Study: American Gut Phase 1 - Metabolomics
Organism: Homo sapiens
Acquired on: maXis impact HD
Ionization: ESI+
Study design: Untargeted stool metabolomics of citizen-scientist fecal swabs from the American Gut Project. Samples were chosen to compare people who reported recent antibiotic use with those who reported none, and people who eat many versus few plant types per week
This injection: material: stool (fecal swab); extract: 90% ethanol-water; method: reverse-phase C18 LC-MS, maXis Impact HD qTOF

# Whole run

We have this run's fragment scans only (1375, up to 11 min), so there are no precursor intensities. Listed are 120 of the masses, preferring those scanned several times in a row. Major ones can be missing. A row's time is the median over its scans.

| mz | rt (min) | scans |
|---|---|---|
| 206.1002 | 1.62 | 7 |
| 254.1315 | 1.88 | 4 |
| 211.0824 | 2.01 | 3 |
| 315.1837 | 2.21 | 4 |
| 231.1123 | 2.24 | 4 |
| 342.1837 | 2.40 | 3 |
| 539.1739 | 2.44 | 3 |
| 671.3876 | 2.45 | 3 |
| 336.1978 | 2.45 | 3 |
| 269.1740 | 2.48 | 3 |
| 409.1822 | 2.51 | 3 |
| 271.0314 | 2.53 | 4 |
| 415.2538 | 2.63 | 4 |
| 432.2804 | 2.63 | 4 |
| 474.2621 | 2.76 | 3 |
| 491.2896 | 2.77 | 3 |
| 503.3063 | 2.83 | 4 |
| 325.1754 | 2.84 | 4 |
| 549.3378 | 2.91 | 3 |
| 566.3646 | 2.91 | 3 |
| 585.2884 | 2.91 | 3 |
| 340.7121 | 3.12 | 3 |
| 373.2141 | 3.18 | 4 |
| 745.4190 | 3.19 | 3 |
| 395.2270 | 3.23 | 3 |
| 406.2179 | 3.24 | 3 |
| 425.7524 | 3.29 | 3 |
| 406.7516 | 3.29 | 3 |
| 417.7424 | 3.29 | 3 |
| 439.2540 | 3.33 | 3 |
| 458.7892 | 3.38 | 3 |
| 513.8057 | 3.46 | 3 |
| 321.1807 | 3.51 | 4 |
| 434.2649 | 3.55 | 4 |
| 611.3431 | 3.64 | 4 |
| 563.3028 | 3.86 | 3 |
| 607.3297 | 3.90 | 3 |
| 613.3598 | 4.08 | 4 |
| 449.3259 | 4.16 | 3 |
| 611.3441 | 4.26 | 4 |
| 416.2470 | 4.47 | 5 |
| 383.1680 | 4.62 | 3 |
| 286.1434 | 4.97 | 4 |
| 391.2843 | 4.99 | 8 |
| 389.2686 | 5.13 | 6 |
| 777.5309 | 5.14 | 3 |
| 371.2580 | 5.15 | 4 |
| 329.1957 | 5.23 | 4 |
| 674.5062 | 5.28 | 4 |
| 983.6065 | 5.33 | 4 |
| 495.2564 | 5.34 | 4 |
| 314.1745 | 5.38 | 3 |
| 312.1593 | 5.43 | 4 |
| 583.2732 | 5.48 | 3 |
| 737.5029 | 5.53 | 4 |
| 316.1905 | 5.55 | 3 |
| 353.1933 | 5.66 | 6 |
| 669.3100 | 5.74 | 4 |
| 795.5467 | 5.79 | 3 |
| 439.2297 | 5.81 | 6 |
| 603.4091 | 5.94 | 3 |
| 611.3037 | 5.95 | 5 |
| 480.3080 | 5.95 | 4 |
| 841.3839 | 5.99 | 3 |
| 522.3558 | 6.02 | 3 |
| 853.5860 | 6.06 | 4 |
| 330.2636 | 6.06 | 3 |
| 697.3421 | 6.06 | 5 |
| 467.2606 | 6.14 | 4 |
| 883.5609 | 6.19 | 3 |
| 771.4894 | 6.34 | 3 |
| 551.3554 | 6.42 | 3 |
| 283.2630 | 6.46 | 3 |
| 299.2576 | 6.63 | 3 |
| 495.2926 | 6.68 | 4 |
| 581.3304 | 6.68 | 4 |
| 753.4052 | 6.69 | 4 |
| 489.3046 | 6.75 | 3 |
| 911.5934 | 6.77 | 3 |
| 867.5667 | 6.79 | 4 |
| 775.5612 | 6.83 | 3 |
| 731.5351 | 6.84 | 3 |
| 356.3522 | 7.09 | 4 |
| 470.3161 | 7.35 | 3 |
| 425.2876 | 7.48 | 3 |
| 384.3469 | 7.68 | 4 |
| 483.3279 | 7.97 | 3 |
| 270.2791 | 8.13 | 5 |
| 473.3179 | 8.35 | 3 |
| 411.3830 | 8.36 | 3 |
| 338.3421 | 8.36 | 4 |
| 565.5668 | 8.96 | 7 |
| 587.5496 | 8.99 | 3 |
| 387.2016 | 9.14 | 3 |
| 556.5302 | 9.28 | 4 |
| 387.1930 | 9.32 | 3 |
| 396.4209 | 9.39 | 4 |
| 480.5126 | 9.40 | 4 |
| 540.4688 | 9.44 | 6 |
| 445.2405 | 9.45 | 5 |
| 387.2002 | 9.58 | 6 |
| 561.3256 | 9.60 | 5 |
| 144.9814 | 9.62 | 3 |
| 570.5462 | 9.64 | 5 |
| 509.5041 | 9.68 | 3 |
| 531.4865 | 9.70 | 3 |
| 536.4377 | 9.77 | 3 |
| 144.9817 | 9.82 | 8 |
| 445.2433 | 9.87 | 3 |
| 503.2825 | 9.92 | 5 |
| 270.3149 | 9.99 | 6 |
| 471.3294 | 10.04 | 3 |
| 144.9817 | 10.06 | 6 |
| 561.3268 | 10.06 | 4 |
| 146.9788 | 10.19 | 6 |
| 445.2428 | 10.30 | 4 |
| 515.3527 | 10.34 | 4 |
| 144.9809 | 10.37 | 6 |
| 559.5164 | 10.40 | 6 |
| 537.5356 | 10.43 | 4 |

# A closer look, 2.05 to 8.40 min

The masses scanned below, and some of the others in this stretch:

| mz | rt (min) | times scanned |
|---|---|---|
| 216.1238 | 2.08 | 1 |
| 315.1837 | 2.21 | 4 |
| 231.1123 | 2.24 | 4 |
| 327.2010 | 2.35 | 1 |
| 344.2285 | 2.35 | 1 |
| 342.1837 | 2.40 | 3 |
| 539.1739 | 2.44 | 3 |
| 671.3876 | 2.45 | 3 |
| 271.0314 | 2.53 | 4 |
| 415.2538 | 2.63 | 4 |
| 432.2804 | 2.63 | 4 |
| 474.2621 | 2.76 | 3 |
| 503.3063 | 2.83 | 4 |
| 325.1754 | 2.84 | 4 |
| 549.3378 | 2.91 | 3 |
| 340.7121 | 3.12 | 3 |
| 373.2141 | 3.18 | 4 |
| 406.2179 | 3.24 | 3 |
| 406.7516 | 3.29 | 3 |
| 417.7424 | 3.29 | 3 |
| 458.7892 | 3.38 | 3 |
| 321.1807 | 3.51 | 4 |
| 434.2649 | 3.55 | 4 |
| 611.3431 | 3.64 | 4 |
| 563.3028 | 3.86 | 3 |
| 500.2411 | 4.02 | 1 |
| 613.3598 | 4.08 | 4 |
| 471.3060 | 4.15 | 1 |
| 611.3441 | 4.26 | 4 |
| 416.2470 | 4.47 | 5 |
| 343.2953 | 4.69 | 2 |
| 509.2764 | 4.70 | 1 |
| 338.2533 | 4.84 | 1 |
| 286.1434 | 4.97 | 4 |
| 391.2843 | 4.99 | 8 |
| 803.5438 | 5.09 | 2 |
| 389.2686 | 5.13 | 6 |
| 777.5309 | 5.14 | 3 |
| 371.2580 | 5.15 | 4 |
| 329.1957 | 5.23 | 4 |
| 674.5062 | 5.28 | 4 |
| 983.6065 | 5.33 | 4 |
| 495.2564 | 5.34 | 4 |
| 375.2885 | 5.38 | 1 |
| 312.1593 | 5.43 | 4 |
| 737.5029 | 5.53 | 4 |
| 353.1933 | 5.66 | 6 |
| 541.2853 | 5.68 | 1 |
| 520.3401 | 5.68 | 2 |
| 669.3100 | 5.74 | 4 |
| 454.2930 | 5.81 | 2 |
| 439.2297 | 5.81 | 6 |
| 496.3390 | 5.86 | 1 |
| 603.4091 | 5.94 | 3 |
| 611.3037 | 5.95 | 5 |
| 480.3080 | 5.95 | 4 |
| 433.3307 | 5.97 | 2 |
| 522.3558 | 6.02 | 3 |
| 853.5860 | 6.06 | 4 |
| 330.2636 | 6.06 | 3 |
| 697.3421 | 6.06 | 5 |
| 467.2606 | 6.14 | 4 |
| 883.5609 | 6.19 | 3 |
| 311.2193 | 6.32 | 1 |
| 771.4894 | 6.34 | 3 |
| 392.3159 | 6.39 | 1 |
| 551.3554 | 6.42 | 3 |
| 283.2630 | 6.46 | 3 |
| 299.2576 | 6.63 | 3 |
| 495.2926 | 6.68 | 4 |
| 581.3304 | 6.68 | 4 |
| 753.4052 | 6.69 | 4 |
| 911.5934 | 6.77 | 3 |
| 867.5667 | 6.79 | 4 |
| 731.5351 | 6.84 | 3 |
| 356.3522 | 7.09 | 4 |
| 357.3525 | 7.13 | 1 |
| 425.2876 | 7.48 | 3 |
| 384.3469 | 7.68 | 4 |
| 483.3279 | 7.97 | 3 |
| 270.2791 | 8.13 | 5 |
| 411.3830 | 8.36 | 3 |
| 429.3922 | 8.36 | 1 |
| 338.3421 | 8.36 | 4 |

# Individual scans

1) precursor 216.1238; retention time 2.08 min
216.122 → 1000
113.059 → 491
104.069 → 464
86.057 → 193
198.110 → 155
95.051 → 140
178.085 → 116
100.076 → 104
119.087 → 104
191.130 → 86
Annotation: The ion is C10H18NO4+. This scan alone may not settle the call.

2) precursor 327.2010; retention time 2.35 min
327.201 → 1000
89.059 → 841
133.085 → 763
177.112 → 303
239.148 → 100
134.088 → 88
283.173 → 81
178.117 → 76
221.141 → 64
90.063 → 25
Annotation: The ion is C14H31O8+. Likely class: Organooxygen compounds.
Peaks: 89.059: C4H9O2+; 133.085: C6H13O3+ (C8H18O5 lost); 177.112: C8H17O4+ (C6H14O4 lost); 239.148: C10H23O6+ (C4H8O2 lost); 283.173: C12H27O7+ (C2H4O lost); 327.201: precursor

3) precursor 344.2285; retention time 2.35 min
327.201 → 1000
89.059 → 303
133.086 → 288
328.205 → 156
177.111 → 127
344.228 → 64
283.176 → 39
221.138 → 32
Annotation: Best structure, with high confidence: heptaethylene glycol, OCCOCCOCCOCCOCCOCCOCCO (C14H30O8, [M+NH4]+). Likely class: Organooxygen compounds.
Peaks: 89.059: C4H9O2+; 133.086: C6H13O3+; 177.111: C8H17O4+; 327.201: C14H31O8+ (NH3 lost); 344.228: precursor
Structure candidates for C14H30O8 [M+NH4]+, most likely first: 0.97 heptaethylene glycol, OCCOCCOCCOCCOCCOCCOCCO; 0.03 none of these

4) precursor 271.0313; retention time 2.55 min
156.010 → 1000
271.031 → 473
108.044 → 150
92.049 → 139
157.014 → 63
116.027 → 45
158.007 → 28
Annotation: [M+H]+ of sulfamethizole (C9H10N4O2S2); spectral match. Cc1nnc(NS(=O)(=O)c2ccc(N)cc2)s1. Class: Benzenoids / Benzene and substituted derivatives.
Peaks: 92.049: C6H6N+ (C3H5N3O2S2 lost); 108.044: C6H6NO+ (C3H5N3OS2 lost); 116.027: C3H6N3S+ (C6H5NO2S lost); 156.010: C6H6NO2S+ (C3H5N3S lost); 271.031: precursor

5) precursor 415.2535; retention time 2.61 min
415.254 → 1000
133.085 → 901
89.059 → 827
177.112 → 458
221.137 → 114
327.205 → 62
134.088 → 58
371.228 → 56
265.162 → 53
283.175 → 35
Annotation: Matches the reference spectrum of Nonaethylene glycol. Formula C18H38O10, ion [M+H]+, structure OCCOCCOCCOCCOCCOCCOCCOCCOCCO. Compound class: Organic oxygen compounds / Organooxygen compounds.
Peaks: 89.059: C4H9O2+; 133.085: C6H13O3+; 177.112: C8H17O4+; 221.137: C10H21O5+ (C8H18O5 lost); 265.162: C12H25O6+ (C6H14O4 lost); 283.175: C12H27O7+ (C6H12O3 lost); 415.254: precursor

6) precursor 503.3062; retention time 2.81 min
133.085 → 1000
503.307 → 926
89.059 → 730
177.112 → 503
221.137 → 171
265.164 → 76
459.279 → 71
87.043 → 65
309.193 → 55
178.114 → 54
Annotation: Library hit: undecaethylene glycol; C22H46O12; [M+H]+; OCCOCCOCCOCCOCCOCCOCCOCCOCCOCCOCCO. A positional isomer or stereoisomer could give the same spectrum. (Organic oxygen compounds / Organooxygen compounds).
Peaks: 87.043: C4H7O2+; 89.059: C4H9O2+; 133.085: C6H13O3+; 177.112: C8H17O4+; 221.137: C10H21O5+; 265.164: C12H25O6+; 503.307: precursor

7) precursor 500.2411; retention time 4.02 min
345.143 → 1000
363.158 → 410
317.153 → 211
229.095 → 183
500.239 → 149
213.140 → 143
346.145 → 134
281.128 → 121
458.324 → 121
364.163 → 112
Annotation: Best ion formula, uncertain: C26H34N3O7+. This scan alone may not settle the call.
Peaks: 281.128: C17H17N2O2+; 317.153: C22H21O2+ (C4H13N3O5 lost); 345.143: C18H21N2O5+ (C8H13NO2 lost); 363.158: C23H23O4+ (C3H11N3O3 lost); 500.239: precursor

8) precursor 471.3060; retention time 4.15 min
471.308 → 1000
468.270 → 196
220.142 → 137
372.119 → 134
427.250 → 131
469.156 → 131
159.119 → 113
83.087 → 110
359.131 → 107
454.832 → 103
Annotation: Best ion formula, uncertain: C27H44NaO5+. This ion alone may not settle the call.

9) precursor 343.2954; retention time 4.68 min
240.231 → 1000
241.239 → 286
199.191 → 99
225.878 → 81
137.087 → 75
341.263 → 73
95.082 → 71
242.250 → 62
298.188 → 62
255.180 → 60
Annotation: The ion is C19H39N2O3+. Likely class: Carboxylic acids and derivatives.
Peaks: 240.231: C15H30NO+ (C4H9NO2 lost)

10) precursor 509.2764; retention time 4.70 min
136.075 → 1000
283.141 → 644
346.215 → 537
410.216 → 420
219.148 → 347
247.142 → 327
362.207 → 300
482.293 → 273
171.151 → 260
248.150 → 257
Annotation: Best ion formula, uncertain: C28H37N4O5+. Likely class: Carboxylic acids and derivatives.
Peaks: 136.075: C8H10NO+; 219.148: C13H19N2O+; 248.150: C14H20N2O2+•; 283.141: C14H21NO5+•; 346.215: C24H28NO+ (C4H9N3O4 lost); 362.207: C19H28N3O4+ (C9H9NO lost)

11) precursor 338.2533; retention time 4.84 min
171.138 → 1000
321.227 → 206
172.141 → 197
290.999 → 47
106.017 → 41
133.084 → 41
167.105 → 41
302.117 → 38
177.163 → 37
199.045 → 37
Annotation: The ion is C16H36NO6+. This ion alone may not settle the call.
Peaks: 167.105: C10H15O2+; 171.138: C10H19O2+; 321.227: C16H33O6+ (NH3 lost)

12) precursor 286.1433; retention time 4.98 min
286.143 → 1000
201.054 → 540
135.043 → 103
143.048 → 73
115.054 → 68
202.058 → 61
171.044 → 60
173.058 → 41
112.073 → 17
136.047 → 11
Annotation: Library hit: Piperine; C17H19NO3; [M+H]+; O=C(C=CC=Cc1ccc2c(c1)OCO2)N1CCCCC1. Class: Alkaloids and derivatives.
Peaks: 115.054: C9H7+ (C8H13NO3 lost); 135.043: C8H7O2+ (C9H13NO lost); 143.048: C10H7O+ (C7H13NO2 lost); 171.044: C11H7O2+ (C6H13NO lost); 173.058: C11H9O2+ (C6H11NO lost); 201.054: C12H9O3+ (C5H11N lost); 286.143: precursor

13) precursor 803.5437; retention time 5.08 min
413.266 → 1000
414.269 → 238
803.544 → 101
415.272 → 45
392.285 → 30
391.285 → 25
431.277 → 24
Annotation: The ion is C48H76NaO8+. Likely class: Steroids and steroid derivatives.

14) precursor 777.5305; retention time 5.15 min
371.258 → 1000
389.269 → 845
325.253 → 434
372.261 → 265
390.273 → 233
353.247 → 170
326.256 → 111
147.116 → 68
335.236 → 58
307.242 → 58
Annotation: The ion is C48H73O8+. Likely class: Steroids and steroid derivatives.
Peaks: 147.116: C11H15+; 325.253: C23H33O+; 335.236: C24H31O+; 353.247: C24H33O2+; 371.258: C24H35O3+; 389.269: C24H37O4+

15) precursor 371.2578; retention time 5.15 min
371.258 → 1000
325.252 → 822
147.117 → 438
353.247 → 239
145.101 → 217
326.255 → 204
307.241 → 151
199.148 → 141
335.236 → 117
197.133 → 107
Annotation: The ion is C24H35O3+. Likely class: Steroids and steroid derivatives.
Peaks: 145.101: C11H13+; 147.117: C11H15+; 307.241: C23H31+ (CH2O2 + H2O lost); 325.252: C23H33O+ (CH2O2 lost); 335.236: C24H31O+ (2 H2O lost); 353.247: C24H33O2+ (H2O lost); 371.258: precursor

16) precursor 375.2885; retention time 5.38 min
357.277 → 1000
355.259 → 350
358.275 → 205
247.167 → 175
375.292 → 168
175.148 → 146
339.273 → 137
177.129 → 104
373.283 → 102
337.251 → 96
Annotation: The ion is C24H39O3+. Likely class: Steroids and steroid derivatives.
Peaks: 175.148: C13H19+; 247.167: C16H23O2+ (C8H16O lost); 357.277: C24H37O2+ (H2O lost); 375.292: precursor

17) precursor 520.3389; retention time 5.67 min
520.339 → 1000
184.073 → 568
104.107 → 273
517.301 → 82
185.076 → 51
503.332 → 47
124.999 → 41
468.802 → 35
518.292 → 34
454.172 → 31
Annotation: Level 3: LPC 18:2 | C26H50NO7P | [M+H]+.
Peaks: 104.107: C5H14NO+; 124.999: C2H6O4P+; 184.073: C5H15NO4P+; 520.339: precursor

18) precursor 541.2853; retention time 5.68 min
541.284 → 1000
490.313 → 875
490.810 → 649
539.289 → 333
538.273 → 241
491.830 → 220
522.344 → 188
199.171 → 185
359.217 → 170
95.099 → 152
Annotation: No confident match or formula.

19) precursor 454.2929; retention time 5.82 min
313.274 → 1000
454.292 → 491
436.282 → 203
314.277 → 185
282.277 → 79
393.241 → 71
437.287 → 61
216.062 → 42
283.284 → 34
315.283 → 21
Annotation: [M+H]+ of LPE 16:0, C21H44NO7P (rule-based lipid annotation).
Peaks: 216.062: C5H15NO6P+; 282.277: C18H36NO+ (C3H9O6P lost); 436.282: C21H43NO6P+ (H2O lost); 454.292: precursor

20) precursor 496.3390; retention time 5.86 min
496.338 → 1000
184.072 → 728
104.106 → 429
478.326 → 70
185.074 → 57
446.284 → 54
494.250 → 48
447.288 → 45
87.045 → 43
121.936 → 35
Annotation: Fragments are those of a lysophosphatidylcholine. Mass fits LPC 16:0, C24H50NO7P, as [M+H]+. The spectrum gives chain length, not branching or attachment site.
Peaks: 104.106: C5H14NO+; 184.072: C5H15NO4P+; 478.326: C24H49NO6P+ (H2O lost); 496.338: precursor

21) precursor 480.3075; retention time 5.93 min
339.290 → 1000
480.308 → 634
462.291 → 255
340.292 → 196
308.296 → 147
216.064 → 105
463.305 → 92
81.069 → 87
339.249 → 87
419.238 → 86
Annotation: Fragments are those of a lysophosphatidylethanolamine. Mass fits LPE 18:1, C23H46NO7P, as [M+H]+. The chain is known only by its carbons and double bonds.
Peaks: 81.069: C6H9+; 480.308: precursor

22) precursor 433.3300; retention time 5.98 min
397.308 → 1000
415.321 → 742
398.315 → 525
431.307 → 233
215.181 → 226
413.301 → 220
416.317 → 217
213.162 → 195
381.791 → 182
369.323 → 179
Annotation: The ion is C27H45O4+.
Peaks: 213.162: C16H21+; 397.308: C27H41O2+ (2 H2O lost); 398.315: C27H42O2+•; 415.321: C27H43O3+ (H2O lost)

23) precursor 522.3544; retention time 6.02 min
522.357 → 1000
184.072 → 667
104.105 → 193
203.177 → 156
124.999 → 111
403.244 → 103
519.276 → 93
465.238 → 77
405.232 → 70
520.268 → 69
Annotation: Level 3: LPC 18:1 | C26H52NO7P | [M+H]+. The chain is known only by its carbons and double bonds.
Peaks: 124.999: C2H6O4P+; 184.072: C5H15NO4P+; 522.357: precursor

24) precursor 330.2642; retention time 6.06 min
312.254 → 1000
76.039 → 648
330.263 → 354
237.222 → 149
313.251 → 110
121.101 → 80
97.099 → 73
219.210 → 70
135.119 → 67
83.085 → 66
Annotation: C18H35NO4, seen as [M+H]+. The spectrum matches 3-hydroxyhexadecanoyl glycine, CCCCCCCCCCCCCC(O)CC(=O)NCC(=O)O (MSI level 2). The spectrum does not place double bonds or branches. Compound class: Organic acids and derivatives > Carboxylic acids and derivatives.
Peaks: 76.039: C2H6NO2+; 83.085: C6H11+; 121.101: C9H13+; 219.210: C16H27+; 330.263: precursor

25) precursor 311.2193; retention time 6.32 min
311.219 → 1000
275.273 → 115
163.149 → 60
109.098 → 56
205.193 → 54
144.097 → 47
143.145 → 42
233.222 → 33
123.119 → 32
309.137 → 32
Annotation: Unassigned.

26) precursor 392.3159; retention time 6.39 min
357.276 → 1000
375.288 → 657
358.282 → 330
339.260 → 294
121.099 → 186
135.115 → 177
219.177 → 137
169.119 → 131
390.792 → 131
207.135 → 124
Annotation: The ion is C24H42NO3+. Likely class: Steroids and steroid derivatives.
Peaks: 357.276: C24H37O2+ (H2O + NH3 lost); 375.288: C24H39O3+ (NH3 lost)

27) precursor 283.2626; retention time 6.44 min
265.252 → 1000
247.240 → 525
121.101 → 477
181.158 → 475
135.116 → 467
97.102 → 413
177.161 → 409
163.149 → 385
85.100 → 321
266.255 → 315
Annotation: The ion is C18H35O2+. Likely class: Fatty Acyls.
Peaks: 121.101: C9H13+; 135.116: C10H15+; 181.158: C12H21O+ (C6H14O lost); 247.240: C18H31+ (2 H2O lost); 265.252: C18H33O+ (H2O lost)

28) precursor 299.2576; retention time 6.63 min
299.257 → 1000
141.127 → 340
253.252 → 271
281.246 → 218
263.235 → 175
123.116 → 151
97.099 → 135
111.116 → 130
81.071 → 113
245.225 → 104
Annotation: The ion is C18H35O3+.
Peaks: 111.116: C8H15+ (C10H20O3 lost); 123.116: C9H15+ (C9H20O3 lost); 141.127: C9H17O+ (C9H18O2 lost); 245.225: C18H29+ (3 H2O lost); 253.252: C17H33O+ (CH2O2 lost); 263.235: C18H31O+ (2 H2O lost); 281.246: C18H33O2+ (H2O lost); 299.257: precursor

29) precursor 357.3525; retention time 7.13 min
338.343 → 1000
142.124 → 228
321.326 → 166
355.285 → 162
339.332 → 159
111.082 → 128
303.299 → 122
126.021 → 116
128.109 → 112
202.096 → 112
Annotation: Not annotated.

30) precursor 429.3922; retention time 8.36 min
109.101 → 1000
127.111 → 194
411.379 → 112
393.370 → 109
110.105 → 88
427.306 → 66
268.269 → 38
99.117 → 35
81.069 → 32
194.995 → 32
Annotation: C26H53O4+; most likely C26H52O4 as [M+H]+. No structure assigned. Likely class: Fatty Acyls.
Peaks: 109.101: C8H13+; 127.111: C8H15O+; 393.370: C26H49O2+ (2 H2O lost)

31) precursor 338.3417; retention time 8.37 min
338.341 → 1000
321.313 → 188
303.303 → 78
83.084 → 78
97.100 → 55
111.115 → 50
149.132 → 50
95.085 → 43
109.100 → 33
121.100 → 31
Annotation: C22H44NO+; most likely C22H43NO as [M+H]+. No structure assigned. Likely class: Fatty Acyls.
Peaks: 95.085: C7H11+; 109.100: C8H13+; 121.100: C9H13+; 149.132: C11H17+; 303.303: C22H39+ (H2O + NH3 lost); 321.313: C22H41O+ (NH3 lost); 338.341: precursor

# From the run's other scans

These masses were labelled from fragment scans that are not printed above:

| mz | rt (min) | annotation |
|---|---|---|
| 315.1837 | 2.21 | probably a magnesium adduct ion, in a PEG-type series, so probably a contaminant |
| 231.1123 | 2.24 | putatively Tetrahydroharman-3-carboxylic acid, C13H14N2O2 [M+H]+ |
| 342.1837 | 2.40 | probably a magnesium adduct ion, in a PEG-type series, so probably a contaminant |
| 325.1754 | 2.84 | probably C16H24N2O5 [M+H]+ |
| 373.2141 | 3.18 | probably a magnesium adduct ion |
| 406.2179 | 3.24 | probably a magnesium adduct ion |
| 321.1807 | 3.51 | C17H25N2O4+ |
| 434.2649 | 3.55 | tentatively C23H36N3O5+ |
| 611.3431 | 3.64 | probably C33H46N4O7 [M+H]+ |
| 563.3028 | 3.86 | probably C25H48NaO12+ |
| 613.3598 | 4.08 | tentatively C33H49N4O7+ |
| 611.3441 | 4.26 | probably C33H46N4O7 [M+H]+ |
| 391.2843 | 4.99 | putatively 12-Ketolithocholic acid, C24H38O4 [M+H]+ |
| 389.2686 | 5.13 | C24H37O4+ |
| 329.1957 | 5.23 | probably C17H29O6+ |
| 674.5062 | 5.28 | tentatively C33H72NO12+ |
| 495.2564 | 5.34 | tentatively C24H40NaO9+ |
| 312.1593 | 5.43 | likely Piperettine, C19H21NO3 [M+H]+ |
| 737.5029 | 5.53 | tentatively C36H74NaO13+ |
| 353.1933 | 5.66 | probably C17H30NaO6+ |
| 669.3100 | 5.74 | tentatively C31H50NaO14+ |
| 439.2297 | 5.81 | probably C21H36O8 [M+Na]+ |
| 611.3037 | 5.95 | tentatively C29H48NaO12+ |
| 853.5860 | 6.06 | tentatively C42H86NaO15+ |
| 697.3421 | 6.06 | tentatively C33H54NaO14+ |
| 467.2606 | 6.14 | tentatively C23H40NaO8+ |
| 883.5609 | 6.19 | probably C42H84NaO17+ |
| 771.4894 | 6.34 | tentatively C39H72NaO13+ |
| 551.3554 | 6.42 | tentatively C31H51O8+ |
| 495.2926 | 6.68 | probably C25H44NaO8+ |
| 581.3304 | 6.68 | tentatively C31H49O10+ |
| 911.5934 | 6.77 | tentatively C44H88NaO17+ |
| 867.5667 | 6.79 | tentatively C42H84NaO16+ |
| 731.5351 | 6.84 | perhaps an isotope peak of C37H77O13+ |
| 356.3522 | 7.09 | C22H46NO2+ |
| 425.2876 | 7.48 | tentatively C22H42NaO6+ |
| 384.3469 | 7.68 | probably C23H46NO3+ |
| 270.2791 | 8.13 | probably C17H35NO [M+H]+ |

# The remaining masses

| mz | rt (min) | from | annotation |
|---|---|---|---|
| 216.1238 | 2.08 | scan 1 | probably C10H18NO4+ |
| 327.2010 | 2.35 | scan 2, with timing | probably [M+H]+ of the molecule that gives 344.2285 (heptaethylene glycol), usually a lab contaminant |
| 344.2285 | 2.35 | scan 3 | heptaethylene glycol, C14H30O8 [M+NH4]+, usually a lab contaminant |
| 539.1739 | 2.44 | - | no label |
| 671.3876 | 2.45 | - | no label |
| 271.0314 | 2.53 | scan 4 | putatively sulfamethizole, C9H10N4O2S2 [M+H]+, often an added standard |
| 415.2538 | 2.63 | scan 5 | putatively Nonaethylene glycol, C18H38O10 [M+H]+, usually a lab contaminant |
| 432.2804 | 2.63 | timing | probably [M+NH4]+ of the molecule that gives 415.2538 (putatively Nonaethylene glycol), usually a lab contaminant |
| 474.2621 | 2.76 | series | likely an ethoxylated polymer, one of a series with steps of C2H4O |
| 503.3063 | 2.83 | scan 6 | putatively undecaethylene glycol, C22H46O12 [M+H]+, usually a lab contaminant |
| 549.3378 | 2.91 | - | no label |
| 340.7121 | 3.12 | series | likely an ethoxylated polymer, one of a series with steps of C2H4O |
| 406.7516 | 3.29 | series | likely an ethoxylated polymer, one of a series with steps of C2H4O |
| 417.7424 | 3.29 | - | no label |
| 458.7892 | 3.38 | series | likely an ethoxylated polymer, one of a series with steps of C2H4O |
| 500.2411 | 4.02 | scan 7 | tentatively C26H34N3O7+ |
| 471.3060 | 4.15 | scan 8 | tentatively C27H44NaO5+ |
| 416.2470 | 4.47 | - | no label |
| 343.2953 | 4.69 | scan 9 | C19H39N2O3+ |
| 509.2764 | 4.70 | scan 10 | tentatively C28H37N4O5+ |
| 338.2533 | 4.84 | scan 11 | probably C16H36NO6+ |
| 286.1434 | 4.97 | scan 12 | putatively Piperine, C17H19NO3 [M+H]+ |
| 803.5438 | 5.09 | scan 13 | C48H76NaO8+ |
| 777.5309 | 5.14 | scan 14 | C48H73O8+ |
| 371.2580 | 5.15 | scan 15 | C24H35O3+ |
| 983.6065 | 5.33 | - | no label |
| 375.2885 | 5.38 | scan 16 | C24H39O3+ |
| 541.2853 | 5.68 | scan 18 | no label |
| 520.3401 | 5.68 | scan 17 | LPC 18:2, C26H50NO7P [M+H]+ |
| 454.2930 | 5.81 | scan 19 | LPE 16:0, C21H44NO7P [M+H]+ |
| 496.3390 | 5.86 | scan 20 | LPC 16:0, C24H50NO7P [M+H]+ |
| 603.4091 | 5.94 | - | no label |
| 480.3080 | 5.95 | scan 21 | LPE 18:1, C23H46NO7P [M+H]+ |
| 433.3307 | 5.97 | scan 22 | C27H45O4+ |
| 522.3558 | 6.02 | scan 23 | LPC 18:1, C26H52NO7P [M+H]+ |
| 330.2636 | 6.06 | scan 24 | putatively 3-hydroxyhexadecanoyl glycine or an isomer, C18H35NO4 [M+H]+ |
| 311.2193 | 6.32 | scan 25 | no label |
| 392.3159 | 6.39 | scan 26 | C24H42NO3+ |
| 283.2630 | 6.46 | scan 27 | C18H35O2+ |
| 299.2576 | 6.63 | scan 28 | C18H35O3+ |
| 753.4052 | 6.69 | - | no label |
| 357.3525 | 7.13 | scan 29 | no label |
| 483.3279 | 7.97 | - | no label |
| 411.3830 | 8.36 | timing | probably [M+H-H2O]+ of the molecule that gives 429.3922 (C26H52O4) |
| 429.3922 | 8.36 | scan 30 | probably C26H52O4 [M+H]+ |
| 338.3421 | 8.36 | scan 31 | probably C22H43NO [M+H]+ |

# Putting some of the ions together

- At 2.35 min, 2 masses probably come from one molecule, heptaethylene glycol (C14H30O8), usually a lab contaminant: 344.2285 [M+NH4]+ and 327.2010 [M+H]+.
- At 2.63 min, 2 masses probably come from one molecule, putatively Nonaethylene glycol (C18H38O10), usually a lab contaminant: 415.2538 [M+H]+ and 432.2804 [M+NH4]+.
- At 8.36 min, 2 masses probably come from one molecule, C26H52O4: 429.3922 [M+H]+ and 411.3830 [M+H-H2O]+.